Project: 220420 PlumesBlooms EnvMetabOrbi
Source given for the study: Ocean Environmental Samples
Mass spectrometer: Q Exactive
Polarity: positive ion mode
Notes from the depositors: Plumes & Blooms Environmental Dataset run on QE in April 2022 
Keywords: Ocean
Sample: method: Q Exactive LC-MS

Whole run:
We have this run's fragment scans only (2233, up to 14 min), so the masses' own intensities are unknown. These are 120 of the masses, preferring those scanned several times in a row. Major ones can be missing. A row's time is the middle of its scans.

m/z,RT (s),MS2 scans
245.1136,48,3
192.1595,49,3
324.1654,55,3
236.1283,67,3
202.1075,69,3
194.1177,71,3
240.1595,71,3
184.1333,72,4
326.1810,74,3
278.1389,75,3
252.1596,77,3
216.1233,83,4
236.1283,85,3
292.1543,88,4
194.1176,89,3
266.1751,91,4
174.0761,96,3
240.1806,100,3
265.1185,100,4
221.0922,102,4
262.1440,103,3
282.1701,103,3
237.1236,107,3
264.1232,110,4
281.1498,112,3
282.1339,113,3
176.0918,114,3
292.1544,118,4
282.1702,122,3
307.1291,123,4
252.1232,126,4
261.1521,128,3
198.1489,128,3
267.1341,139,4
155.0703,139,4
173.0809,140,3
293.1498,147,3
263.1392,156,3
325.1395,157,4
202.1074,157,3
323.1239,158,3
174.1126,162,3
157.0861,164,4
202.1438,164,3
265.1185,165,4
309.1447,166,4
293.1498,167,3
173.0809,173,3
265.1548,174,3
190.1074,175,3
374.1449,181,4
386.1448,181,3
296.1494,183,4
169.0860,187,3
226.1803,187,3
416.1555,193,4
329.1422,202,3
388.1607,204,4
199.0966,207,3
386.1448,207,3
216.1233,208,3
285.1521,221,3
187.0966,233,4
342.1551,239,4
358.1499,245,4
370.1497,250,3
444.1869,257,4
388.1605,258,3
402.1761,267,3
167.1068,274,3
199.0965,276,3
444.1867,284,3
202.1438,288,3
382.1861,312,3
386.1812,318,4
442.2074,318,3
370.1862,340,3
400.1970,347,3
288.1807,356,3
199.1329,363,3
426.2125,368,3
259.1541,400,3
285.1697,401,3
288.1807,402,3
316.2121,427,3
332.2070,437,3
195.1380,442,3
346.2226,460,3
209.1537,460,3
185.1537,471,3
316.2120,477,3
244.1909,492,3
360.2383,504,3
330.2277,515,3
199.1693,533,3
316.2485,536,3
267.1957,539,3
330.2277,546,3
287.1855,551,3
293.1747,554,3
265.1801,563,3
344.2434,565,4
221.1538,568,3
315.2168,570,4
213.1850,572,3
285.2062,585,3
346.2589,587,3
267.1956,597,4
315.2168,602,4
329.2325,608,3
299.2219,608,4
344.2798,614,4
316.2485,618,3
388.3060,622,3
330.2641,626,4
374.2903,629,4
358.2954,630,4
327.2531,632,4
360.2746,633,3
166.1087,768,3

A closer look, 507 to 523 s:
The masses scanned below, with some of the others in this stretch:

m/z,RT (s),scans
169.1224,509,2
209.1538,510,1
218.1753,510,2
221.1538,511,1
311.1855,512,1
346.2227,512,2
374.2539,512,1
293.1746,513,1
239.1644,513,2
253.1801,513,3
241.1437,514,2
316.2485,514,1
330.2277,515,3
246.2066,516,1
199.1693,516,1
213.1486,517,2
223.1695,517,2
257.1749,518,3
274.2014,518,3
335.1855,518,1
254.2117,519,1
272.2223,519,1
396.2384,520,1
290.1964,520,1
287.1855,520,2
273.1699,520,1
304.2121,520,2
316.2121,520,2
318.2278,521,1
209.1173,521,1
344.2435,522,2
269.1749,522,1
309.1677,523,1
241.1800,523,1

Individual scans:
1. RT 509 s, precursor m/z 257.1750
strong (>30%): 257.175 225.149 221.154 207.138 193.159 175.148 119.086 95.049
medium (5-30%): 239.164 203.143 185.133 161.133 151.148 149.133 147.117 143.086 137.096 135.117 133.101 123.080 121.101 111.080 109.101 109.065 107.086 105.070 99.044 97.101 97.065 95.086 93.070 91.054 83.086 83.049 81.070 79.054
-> Ion formula C14H25O4+; adduct and structure open. Estimated probability 1.00. Likely class: Fatty Acyls.
Peak assignments:
79.054 = C6H7+
81.070 = C6H9+
83.049 = C5H7O+
83.086 = C6H11+
91.054 = C7H7+
93.070 = C7H9+
95.049 = C6H7O+
95.086 = C7H11+
97.065 = C6H9O+
97.101 = C7H13+
99.044 = C5H7O2+
105.070 = C8H9+
107.086 = C8H11+
109.065 = C7H9O+
109.101 = C8H13+
111.080 = C7H11O+
119.086 = C9H11+
121.101 = C9H13+
123.080 = C8H11O+
133.101 = C10H13+
135.117 = C10H15+
137.096 = C9H13O+
143.086 = C11H11+
147.117 = C11H15+
149.133 = C11H17+
151.148 = C11H19+
161.133 = C12H17+
175.148 = C13H19+
185.133 = C14H17+
193.159 = C13H21O+ loss of CH2O2 + H2O
203.143 = C14H19O+ loss of 3 H2O
207.138 = C13H19O2+
221.154 = C14H21O2+ loss of 2 H2O
225.149 = C13H21O3+ loss of CH4O
239.164 = C14H23O3+ loss of H2O
257.175 = C14H25O4+ precursor

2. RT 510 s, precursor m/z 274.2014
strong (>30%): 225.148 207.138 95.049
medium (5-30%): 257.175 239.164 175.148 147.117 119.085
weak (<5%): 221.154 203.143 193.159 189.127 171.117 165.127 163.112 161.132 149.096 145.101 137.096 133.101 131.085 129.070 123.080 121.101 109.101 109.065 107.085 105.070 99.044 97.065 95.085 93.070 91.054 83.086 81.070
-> Ion formula C14H28NO4+; adduct and structure open. Estimated probability 1.00.
Peak assignments:
95.049 = C6H7O+
99.044 = C5H7O2+
109.065 = C7H9O+
119.085 = C9H11+
147.117 = C11H15+
171.117 = C13H15+
175.148 = C13H19+
189.127 = C13H17O+
193.159 = C13H21O+
207.138 = C13H19O2+
221.154 = C14H21O2+ loss of 2 H2O + NH3
225.148 = C13H21O3+
239.164 = C14H23O3+ loss of H2O + NH3
257.175 = C14H25O4+ loss of NH3

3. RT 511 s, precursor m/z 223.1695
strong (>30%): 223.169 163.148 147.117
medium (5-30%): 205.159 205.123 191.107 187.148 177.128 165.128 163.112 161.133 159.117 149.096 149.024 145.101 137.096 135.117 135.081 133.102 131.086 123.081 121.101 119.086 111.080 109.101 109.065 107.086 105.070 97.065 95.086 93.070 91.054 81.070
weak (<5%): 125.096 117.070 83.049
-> Ion formula C14H23O2+; adduct and structure open. Estimated probability 1.00.
Peak assignments:
81.070 = C6H9+
83.049 = C5H7O+
91.054 = C7H7+
93.070 = C7H9+
95.086 = C7H11+
97.065 = C6H9O+
105.070 = C8H9+
107.086 = C8H11+
109.065 = C7H9O+
109.101 = C8H13+
111.080 = C7H11O+
117.070 = C9H9+
119.086 = C9H11+
121.101 = C9H13+
123.081 = C8H11O+
125.096 = C8H13O+ loss of C6H10O
133.102 = C10H13+ loss of C4H10O2
135.081 = C9H11O+ loss of C5H12O
135.117 = C10H15+ loss of C4H8O2
137.096 = C9H13O+ loss of C5H10O
145.101 = C11H13+
147.117 = C11H15+ loss of C3H8O2
149.096 = C10H13O+ loss of C4H10O
159.117 = C12H15+
161.133 = C12H17+ loss of C2H6O2
163.112 = C11H15O+ loss of C3H8O
163.148 = C12H19+ loss of C2H4O2
165.128 = C11H17O+ loss of C3H6O
177.128 = C12H17O+ loss of C2H6O
187.148 = C14H19+ loss of 2 H2O
205.159 = C14H21O+ loss of H2O
223.169 = C14H23O2+ precursor

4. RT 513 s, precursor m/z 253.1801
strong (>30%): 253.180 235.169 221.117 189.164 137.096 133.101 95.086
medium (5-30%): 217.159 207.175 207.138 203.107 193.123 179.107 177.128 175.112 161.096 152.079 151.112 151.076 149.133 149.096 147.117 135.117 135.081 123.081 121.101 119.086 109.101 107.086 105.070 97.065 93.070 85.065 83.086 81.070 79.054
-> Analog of 1,7,7-Trimethyl-1,2,3,3a,5a,6,7,8-Octahydrocyclopenta[c]pentalene-4-Carboxylic Acid (CC1CCC2C(C(=O)O)=CC3CC(C)(C)CC132); mass difference +18.0106, +H2O. That gives C15H25O3+. The formula is firmer than the structure.
Peak assignments:
79.054 = C6H7+
81.070 = C6H9+
85.065 = C5H9O+
93.070 = C7H9+
95.086 = C7H11+
97.065 = C6H9O+
105.070 = C8H9+
107.086 = C8H11+
109.101 = C8H13+
119.086 = C9H11+
121.101 = C9H13+
123.081 = C8H11O+
133.101 = C10H13+
135.081 = C9H11O+
135.117 = C10H15+
137.096 = C9H13O+
147.117 = C11H15+
149.096 = C10H13O+
151.076 = C9H11O2+
151.112 = C10H15O+
175.112 = C12H15O+
177.128 = C12H17O+ loss of C3H8O2
179.107 = C11H15O2+ loss of C4H10O
189.164 = C14H21+ loss of CH2O2 + H2O
193.123 = C12H17O2+ loss of C3H8O
207.138 = C13H19O2+ loss of C2H6O
207.175 = C14H23O+ loss of CH2O2
217.159 = C15H21O+ loss of 2 H2O
235.169 = C15H23O2+ loss of H2O
253.180 = C15H25O3+ precursor

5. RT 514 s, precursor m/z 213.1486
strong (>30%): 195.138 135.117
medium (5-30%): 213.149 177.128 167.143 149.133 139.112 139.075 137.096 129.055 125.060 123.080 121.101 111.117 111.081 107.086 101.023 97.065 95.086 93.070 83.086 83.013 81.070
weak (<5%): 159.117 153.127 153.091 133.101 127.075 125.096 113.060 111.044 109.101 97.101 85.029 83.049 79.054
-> Likely formula C12H20O3 ([M+H]+, ion C12H21O3+). Estimated probability 0.95.
Peak assignments:
81.070 = C6H9+
83.013 = C4H3O2+
83.049 = C5H7O+
83.086 = C6H11+
93.070 = C7H9+
95.086 = C7H11+
97.065 = C6H9O+
97.101 = C7H13+
101.023 = C4H5O3+
107.086 = C8H11+
109.101 = C8H13+
111.081 = C7H11O+
111.117 = C8H15+
113.060 = C6H9O2+
121.101 = C9H13+ loss of C3H8O3
123.080 = C8H11O+ loss of C4H10O2
125.060 = C7H9O2+ loss of C5H12O
125.096 = C8H13O+ loss of C4H8O2
129.055 = C6H9O3+ loss of C6H12
135.117 = C10H15+ loss of C2H6O3
137.096 = C9H13O+ loss of C3H8O2
139.075 = C8H11O2+ loss of C4H10O
139.112 = C9H15O+ loss of C3H6O2
149.133 = C11H17+ loss of CH2O2 + H2O
153.091 = C9H13O2+ loss of C3H8O
159.117 = C12H15+ loss of 3 H2O
167.143 = C11H19O+ loss of CH2O2
177.128 = C12H17O+ loss of 2 H2O
195.138 = C12H19O2+ loss of H2O
213.149 = C12H21O3+ precursor

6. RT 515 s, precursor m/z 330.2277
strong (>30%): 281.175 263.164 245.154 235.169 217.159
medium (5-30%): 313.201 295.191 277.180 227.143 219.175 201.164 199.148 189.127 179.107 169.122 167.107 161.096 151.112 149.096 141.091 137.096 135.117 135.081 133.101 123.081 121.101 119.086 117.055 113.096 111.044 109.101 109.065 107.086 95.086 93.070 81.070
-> Ion formula C17H32NO5+; adduct and structure open. Estimated probability 1.00.
Peak assignments:
81.070 = C6H9+
93.070 = C7H9+
95.086 = C7H11+
107.086 = C8H11+
109.065 = C7H9O+
109.101 = C8H13+
111.044 = C6H7O2+
113.096 = C7H13O+
117.055 = C5H9O3+
119.086 = C9H11+
121.101 = C9H13+
123.081 = C8H11O+
133.101 = C10H13+
135.081 = C9H11O+
135.117 = C10H15+
137.096 = C9H13O+
141.091 = C8H13O2+
149.096 = C10H13O+
151.112 = C10H15O+
161.096 = C11H13O+
167.107 = C10H15O2+
169.122 = C10H17O2+
179.107 = C11H15O2+
199.148 = C15H19+
201.164 = C15H21+
217.159 = C15H21O+
219.175 = C15H23O+
227.143 = C16H19O+
235.169 = C15H23O2+
245.154 = C16H21O2+
263.164 = C16H23O3+
277.180 = C17H25O3+ loss of 2 H2O + NH3
281.175 = C16H25O4+
295.191 = C17H27O4+ loss of H2O + NH3
313.201 = C17H29O5+ loss of NH3

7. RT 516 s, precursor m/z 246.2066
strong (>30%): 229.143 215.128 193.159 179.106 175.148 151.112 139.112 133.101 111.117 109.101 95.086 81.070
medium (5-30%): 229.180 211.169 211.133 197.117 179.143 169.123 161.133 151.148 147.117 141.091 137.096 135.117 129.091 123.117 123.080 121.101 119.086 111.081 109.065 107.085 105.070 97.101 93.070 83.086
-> Ion formula probably C13H28NO3+. Estimated probability 0.72.
Peak assignments:
81.070 = C6H9+
83.086 = C6H11+
93.070 = C7H9+
95.086 = C7H11+
97.101 = C7H13+
105.070 = C8H9+
107.085 = C8H11+
109.065 = C7H9O+
109.101 = C8H13+
111.081 = C7H11O+
111.117 = C8H15+
119.086 = C9H11+
121.101 = C9H13+
123.080 = C8H11O+
123.117 = C9H15+
129.091 = C7H13O2+
133.101 = C10H13+
135.117 = C10H15+
147.117 = C11H15+
151.112 = C10H15O+
151.148 = C11H19+
161.133 = C12H17+
169.123 = C10H17O2+
175.148 = C13H19+
179.143 = C12H19O+
193.159 = C13H21O+ loss of 2 H2O + NH3
211.169 = C13H23O2+ loss of H2O + NH3
229.180 = C13H25O3+ loss of NH3

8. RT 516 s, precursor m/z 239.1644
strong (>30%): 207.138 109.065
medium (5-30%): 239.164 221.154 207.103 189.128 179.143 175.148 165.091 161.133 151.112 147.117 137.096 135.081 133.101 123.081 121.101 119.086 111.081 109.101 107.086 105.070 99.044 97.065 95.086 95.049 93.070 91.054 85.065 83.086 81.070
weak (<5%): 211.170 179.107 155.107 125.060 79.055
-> Ion formula C14H23O3+; adduct and structure open. Estimated probability 1.00.
Peak assignments:
79.055 = C6H7+
81.070 = C6H9+
83.086 = C6H11+
85.065 = C5H9O+
91.054 = C7H7+
93.070 = C7H9+
95.049 = C6H7O+
95.086 = C7H11+
97.065 = C6H9O+
99.044 = C5H7O2+
105.070 = C8H9+
107.086 = C8H11+
109.065 = C7H9O+
109.101 = C8H13+
111.081 = C7H11O+
119.086 = C9H11+
121.101 = C9H13+
123.081 = C8H11O+
125.060 = C7H9O2+
133.101 = C10H13+
135.081 = C9H11O+
137.096 = C9H13O+
147.117 = C11H15+ loss of C3H8O3
151.112 = C10H15O+ loss of C4H8O2
155.107 = C9H15O2+ loss of C5H8O
161.133 = C12H17+ loss of C2H6O3
165.091 = C10H13O2+ loss of C4H10O
175.148 = C13H19+ loss of CH2O2 + H2O
179.107 = C11H15O2+ loss of C3H8O
179.143 = C12H19O+ loss of C2H4O2
189.128 = C13H17O+
207.138 = C13H19O2+ loss of CH4O
211.170 = C13H23O2+ loss of CO
221.154 = C14H21O2+ loss of H2O
239.164 = C14H23O3+ precursor

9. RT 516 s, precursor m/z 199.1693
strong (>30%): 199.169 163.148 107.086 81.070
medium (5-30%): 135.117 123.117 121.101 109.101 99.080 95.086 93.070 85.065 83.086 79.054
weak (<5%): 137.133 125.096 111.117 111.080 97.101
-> Ion formula C12H23O2+; adduct and structure open. Estimated probability 1.00.
Peak assignments:
79.054 = C6H7+
81.070 = C6H9+
83.086 = C6H11+
85.065 = C5H9O+
93.070 = C7H9+
95.086 = C7H11+
97.101 = C7H13+
99.080 = C6H11O+
107.086 = C8H11+
109.101 = C8H13+ loss of C4H10O2
121.101 = C9H13+
123.117 = C9H15+ loss of C3H8O2
135.117 = C10H15+
137.133 = C10H17+ loss of C2H6O2
163.148 = C12H19+ loss of 2 H2O
199.169 = C12H23O2+ precursor

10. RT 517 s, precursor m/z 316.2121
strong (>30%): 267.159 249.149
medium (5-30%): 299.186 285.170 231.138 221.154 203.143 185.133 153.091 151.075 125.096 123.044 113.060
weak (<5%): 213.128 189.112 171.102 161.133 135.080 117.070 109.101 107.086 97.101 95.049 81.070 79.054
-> Ion formula C16H30NO5+; adduct and structure open. Estimated probability 1.00.
Peak assignments:
113.060 = C6H9O2+
123.044 = C7H7O2+
125.096 = C8H13O+
151.075 = C9H11O2+
153.091 = C9H13O2+
185.133 = C14H17+
203.143 = C14H19O+
221.154 = C14H21O2+
231.138 = C15H19O2+
249.149 = C15H21O3+
267.159 = C15H23O4+
285.170 = C15H25O5+ loss of CH5N
299.186 = C16H27O5+ loss of NH3

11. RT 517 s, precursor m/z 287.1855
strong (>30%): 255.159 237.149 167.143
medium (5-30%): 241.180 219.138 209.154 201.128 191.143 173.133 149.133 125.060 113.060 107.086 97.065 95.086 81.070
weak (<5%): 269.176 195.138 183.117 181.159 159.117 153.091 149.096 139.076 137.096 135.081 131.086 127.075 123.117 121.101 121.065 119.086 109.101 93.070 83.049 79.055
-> Likely formula C15H26O5 ([M+H]+, ion C15H27O5+). Estimated probability 0.98.
Peak assignments:
79.055 = C6H7+
81.070 = C6H9+
83.049 = C5H7O+
93.070 = C7H9+
95.086 = C7H11+
97.065 = C6H9O+
107.086 = C8H11+
113.060 = C6H9O2+
121.101 = C9H13+
125.060 = C7H9O2+
135.081 = C9H11O+
149.133 = C11H17+
167.143 = C11H19O+
173.133 = C13H17+
181.159 = C12H21O+
183.117 = C14H15+
191.143 = C13H19O+
201.128 = C14H17O+
209.154 = C13H21O2+ loss of C2H6O3
219.138 = C14H19O2+
237.149 = C14H21O3+
241.180 = C14H25O3+ loss of CH2O2
255.159 = C14H23O4+ loss of CH4O

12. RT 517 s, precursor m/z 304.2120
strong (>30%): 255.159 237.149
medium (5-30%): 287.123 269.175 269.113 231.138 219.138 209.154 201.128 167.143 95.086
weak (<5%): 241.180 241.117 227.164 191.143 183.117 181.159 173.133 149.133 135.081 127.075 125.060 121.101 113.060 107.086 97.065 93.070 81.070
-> Likely formula C15H26O5 ([M+NH4]+, ion C15H30NO5+). Estimated probability 0.97.
Peak assignments:
95.086 = C7H11+
107.086 = C8H11+
113.060 = C6H9O2+
149.133 = C11H17+
167.143 = C11H19O+
173.133 = C13H17+
191.143 = C13H19O+
201.128 = C14H17O+
209.154 = C13H21O2+
219.138 = C14H19O2+
237.149 = C14H21O3+
241.180 = C14H25O3+ loss of CH5NO2
255.159 = C14H23O4+
269.175 = C15H25O4+ loss of H2O + NH3

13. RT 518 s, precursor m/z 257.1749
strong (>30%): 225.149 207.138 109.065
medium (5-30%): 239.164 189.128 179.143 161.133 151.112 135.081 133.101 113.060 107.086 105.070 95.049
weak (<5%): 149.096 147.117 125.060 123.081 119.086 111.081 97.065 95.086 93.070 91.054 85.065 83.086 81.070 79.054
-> Ion formula C14H25O4+; adduct and structure open. Estimated probability 1.00.
Peak assignments:
91.054 = C7H7+
95.049 = C6H7O+
95.086 = C7H11+
105.070 = C8H9+
107.086 = C8H11+
109.065 = C7H9O+
113.060 = C6H9O2+
119.086 = C9H11+
133.101 = C10H13+
135.081 = C9H11O+
151.112 = C10H15O+
161.133 = C12H17+
179.143 = C12H19O+ loss of C2H6O3
189.128 = C13H17O+
207.138 = C13H19O2+
225.149 = C13H21O3+ loss of CH4O
239.164 = C14H23O3+ loss of H2O

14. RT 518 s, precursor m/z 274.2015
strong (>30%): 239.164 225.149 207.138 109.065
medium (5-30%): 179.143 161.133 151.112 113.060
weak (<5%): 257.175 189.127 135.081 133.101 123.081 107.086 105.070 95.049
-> Ion formula C14H28NO4+; adduct and structure open. Estimated probability 1.00.
Peak assignments:
95.049 = C6H7O+
109.065 = C7H9O+
113.060 = C6H9O2+
133.101 = C10H13+
161.133 = C12H17+
179.143 = C12H19O+
207.138 = C13H19O2+
225.149 = C13H21O3+
239.164 = C14H23O3+ loss of H2O + NH3

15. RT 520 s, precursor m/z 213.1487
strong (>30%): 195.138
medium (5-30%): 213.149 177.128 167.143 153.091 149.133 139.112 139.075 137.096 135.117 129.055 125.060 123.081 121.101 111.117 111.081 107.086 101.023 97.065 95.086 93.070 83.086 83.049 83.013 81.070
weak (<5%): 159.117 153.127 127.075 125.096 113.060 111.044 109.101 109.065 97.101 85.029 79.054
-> Ion formula C12H21O3+; adduct and structure open. Estimated probability 1.00.
Peak assignments:
81.070 = C6H9+
83.013 = C4H3O2+
83.049 = C5H7O+
83.086 = C6H11+
85.029 = C4H5O2+
93.070 = C7H9+
95.086 = C7H11+
97.065 = C6H9O+
97.101 = C7H13+
101.023 = C4H5O3+
107.086 = C8H11+
109.101 = C8H13+
111.081 = C7H11O+
111.117 = C8H15+
113.060 = C6H9O2+
121.101 = C9H13+ loss of C3H8O3
123.081 = C8H11O+ loss of C4H10O2
125.060 = C7H9O2+ loss of C5H12O
125.096 = C8H13O+ loss of C4H8O2
127.075 = C7H11O2+ loss of C5H10O
129.055 = C6H9O3+ loss of C6H12
135.117 = C10H15+ loss of C2H6O3
137.096 = C9H13O+ loss of C3H8O2
139.075 = C8H11O2+ loss of C4H10O
139.112 = C9H15O+ loss of C3H6O2
149.133 = C11H17+ loss of CH2O2 + H2O
153.091 = C9H13O2+ loss of C3H8O
159.117 = C12H15+ loss of 3 H2O
167.143 = C11H19O+ loss of CH2O2
177.128 = C12H17O+ loss of 2 H2O
195.138 = C12H19O2+ loss of H2O
213.149 = C12H21O3+ precursor

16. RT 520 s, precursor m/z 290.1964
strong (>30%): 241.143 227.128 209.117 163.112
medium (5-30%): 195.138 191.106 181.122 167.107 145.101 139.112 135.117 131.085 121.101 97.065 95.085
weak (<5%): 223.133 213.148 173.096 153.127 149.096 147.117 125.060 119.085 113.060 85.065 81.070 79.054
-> Ion formula C14H28NO5+; adduct and structure open. Estimated probability 1.00.
Peak assignments:
95.085 = C7H11+
97.065 = C6H9O+
113.060 = C6H9O2+
121.101 = C9H13+
125.060 = C7H9O2+
131.085 = C10H11+
135.117 = C10H15+
139.112 = C9H15O+
145.101 = C11H13+
163.112 = C11H15O+
181.122 = C11H17O2+
191.106 = C12H15O2+
195.138 = C12H19O2+
209.117 = C12H17O3+
227.128 = C12H19O4+
241.143 = C13H21O4+

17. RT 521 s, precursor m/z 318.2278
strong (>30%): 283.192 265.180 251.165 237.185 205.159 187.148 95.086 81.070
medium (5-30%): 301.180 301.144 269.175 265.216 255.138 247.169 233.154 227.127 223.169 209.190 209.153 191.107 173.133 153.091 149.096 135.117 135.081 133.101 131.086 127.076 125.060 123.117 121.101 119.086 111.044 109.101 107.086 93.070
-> Likely formula C16H28O5 ([M+NH4]+, ion C16H32NO5+). Estimated probability 0.95.
Peak assignments:
81.070 = C6H9+
93.070 = C7H9+
95.086 = C7H11+
107.086 = C8H11+
109.101 = C8H13+
111.044 = C6H7O2+
119.086 = C9H11+
121.101 = C9H13+
123.117 = C9H15+
125.060 = C7H9O2+
127.076 = C7H11O2+
131.086 = C10H11+
133.101 = C10H13+
135.081 = C9H11O+
135.117 = C10H15+
149.096 = C10H13O+
153.091 = C9H13O2+
173.133 = C13H17+
187.148 = C14H19+
205.159 = C14H21O+
209.153 = C13H21O2+
209.190 = C14H25O+
223.169 = C14H23O2+
233.154 = C15H21O2+
237.185 = C15H25O2+
247.169 = C16H23O2+
251.165 = C15H23O3+
265.180 = C16H25O3+ loss of 2 H2O + NH3
269.175 = C15H25O4+
283.192 = C16H27O4+ loss of H2O + NH3
Candidates for C16H28O5 [M+NH4]+, with the chance of each:
0.07 O=C(O)CCCCCCCCCCCC(=O)CCC(=O)O (in silico)
0.06 3-oxohexadecanedioic acid, O=C(O)CCCCCCCCCCCCC(=O)CC(=O)O
0.05 5-oxohexadecanedioic acid, O=C(O)CCCCCCCCCCC(=O)CCCC(=O)O
0.82 none of these

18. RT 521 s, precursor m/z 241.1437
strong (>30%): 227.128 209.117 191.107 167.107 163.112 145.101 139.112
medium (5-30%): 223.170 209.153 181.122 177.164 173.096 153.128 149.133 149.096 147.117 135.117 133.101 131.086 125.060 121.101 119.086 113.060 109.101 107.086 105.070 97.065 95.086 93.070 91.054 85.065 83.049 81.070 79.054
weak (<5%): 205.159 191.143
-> Ion formula C13H21O4+; adduct and structure open. Estimated probability 1.00.
Peak assignments:
79.054 = C6H7+
81.070 = C6H9+
83.049 = C5H7O+
85.065 = C5H9O+
91.054 = C7H7+
93.070 = C7H9+
95.086 = C7H11+
97.065 = C6H9O+
105.070 = C8H9+
107.086 = C8H11+
109.101 = C8H13+
113.060 = C6H9O2+
119.086 = C9H11+
121.101 = C9H13+
125.060 = C7H9O2+
131.086 = C10H11+
133.101 = C10H13+
135.117 = C10H15+
139.112 = C9H15O+
145.101 = C11H13+
147.117 = C11H15+ loss of C2H6O4
149.096 = C10H13O+ loss of C3H8O3
149.133 = C11H17+ loss of C2H4O4
153.128 = C10H17O+ loss of C3H4O3
163.112 = C11H15O+ loss of C2H6O3
167.107 = C10H15O2+ loss of C3H6O2
173.096 = C12H13O+
181.122 = C11H17O2+ loss of C2H4O2
191.107 = C12H15O2+
209.117 = C12H17O3+ loss of CH4O
227.128 = C12H19O4+ loss of CH2

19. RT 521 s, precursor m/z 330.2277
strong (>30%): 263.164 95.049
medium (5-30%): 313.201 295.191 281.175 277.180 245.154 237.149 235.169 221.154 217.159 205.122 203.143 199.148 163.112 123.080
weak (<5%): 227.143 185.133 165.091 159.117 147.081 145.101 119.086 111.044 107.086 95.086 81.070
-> Ion formula C17H32NO5+; adduct and structure open. Estimated probability 1.00.
Peak assignments:
95.049 = C6H7O+
95.086 = C7H11+
123.080 = C8H11O+
163.112 = C11H15O+
199.148 = C15H19+
203.143 = C14H19O+
217.159 = C15H21O+
221.154 = C14H21O2+
235.169 = C15H23O2+
237.149 = C14H21O3+
245.154 = C16H21O2+
263.164 = C16H23O3+
277.180 = C17H25O3+ loss of 2 H2O + NH3
281.175 = C16H25O4+
295.191 = C17H27O4+ loss of H2O + NH3
313.201 = C17H29O5+ loss of NH3

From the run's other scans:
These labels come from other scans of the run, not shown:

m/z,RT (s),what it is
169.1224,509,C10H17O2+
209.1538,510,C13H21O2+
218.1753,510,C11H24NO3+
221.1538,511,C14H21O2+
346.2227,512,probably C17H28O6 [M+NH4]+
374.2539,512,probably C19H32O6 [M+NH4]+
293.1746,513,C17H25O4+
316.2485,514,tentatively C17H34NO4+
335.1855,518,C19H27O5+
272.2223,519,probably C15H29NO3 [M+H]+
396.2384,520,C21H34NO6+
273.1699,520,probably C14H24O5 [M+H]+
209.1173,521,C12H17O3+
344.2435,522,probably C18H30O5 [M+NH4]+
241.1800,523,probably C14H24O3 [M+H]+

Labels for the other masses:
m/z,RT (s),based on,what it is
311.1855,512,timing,probably [M+H-H2O]+ of the molecule that gives 346.2227 (C17H28O6)
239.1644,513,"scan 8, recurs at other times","C14H23O3+ (perhaps background, or a peak's tail)"
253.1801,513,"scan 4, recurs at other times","C15H25O3+ (perhaps background, or a peak's tail)"
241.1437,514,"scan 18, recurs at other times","C13H21O4+ (perhaps background, or a peak's tail)"
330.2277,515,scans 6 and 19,C17H32NO5+
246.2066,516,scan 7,tentatively C13H28NO3+
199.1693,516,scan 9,C12H23O2+
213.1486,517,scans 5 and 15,probably C12H20O3 [M+H]+
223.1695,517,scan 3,C14H23O2+
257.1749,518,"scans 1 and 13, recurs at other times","C14H25O4+ (perhaps background, or a peak's tail)"
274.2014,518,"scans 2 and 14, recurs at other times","C14H28NO4+ (perhaps background, or a peak's tail)"
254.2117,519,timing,probably [M+H-H2O]+ of the molecule that gives 272.2223 (C15H29NO3)
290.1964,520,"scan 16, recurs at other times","C14H28NO5+ (perhaps background, or a peak's tail)"
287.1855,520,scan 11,probably C15H26O5 [M+H]+
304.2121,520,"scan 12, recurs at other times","probably C15H26O5 [M+NH4]+ (perhaps background, or a peak's tail)"
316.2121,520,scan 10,C16H30NO5+
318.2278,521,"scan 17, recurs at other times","probably C16H28O5 [M+NH4]+ (perhaps background, or a peak's tail)"
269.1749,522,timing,probably [M+H-H2O]+ of the molecule that gives 287.1855 (C15H26O5)
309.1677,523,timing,probably [M+Na]+ of the molecule that gives 287.1855 (C15H26O5)

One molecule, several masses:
- At 512 s, 2 masses probably come from one molecule, C17H28O6: 346.2227 [M+NH4]+ and 311.1855 [M+H-H2O]+.
- At 519 s, 2 masses probably come from one molecule, C15H29NO3: 272.2223 [M+H]+ and 254.2117 [M+H-H2O]+.
- At 520 s, 3 masses probably come from one molecule, C15H26O5: 287.1855 [M+H]+, 309.1677 [M+Na]+ and 269.1749 [M+H-H2O]+.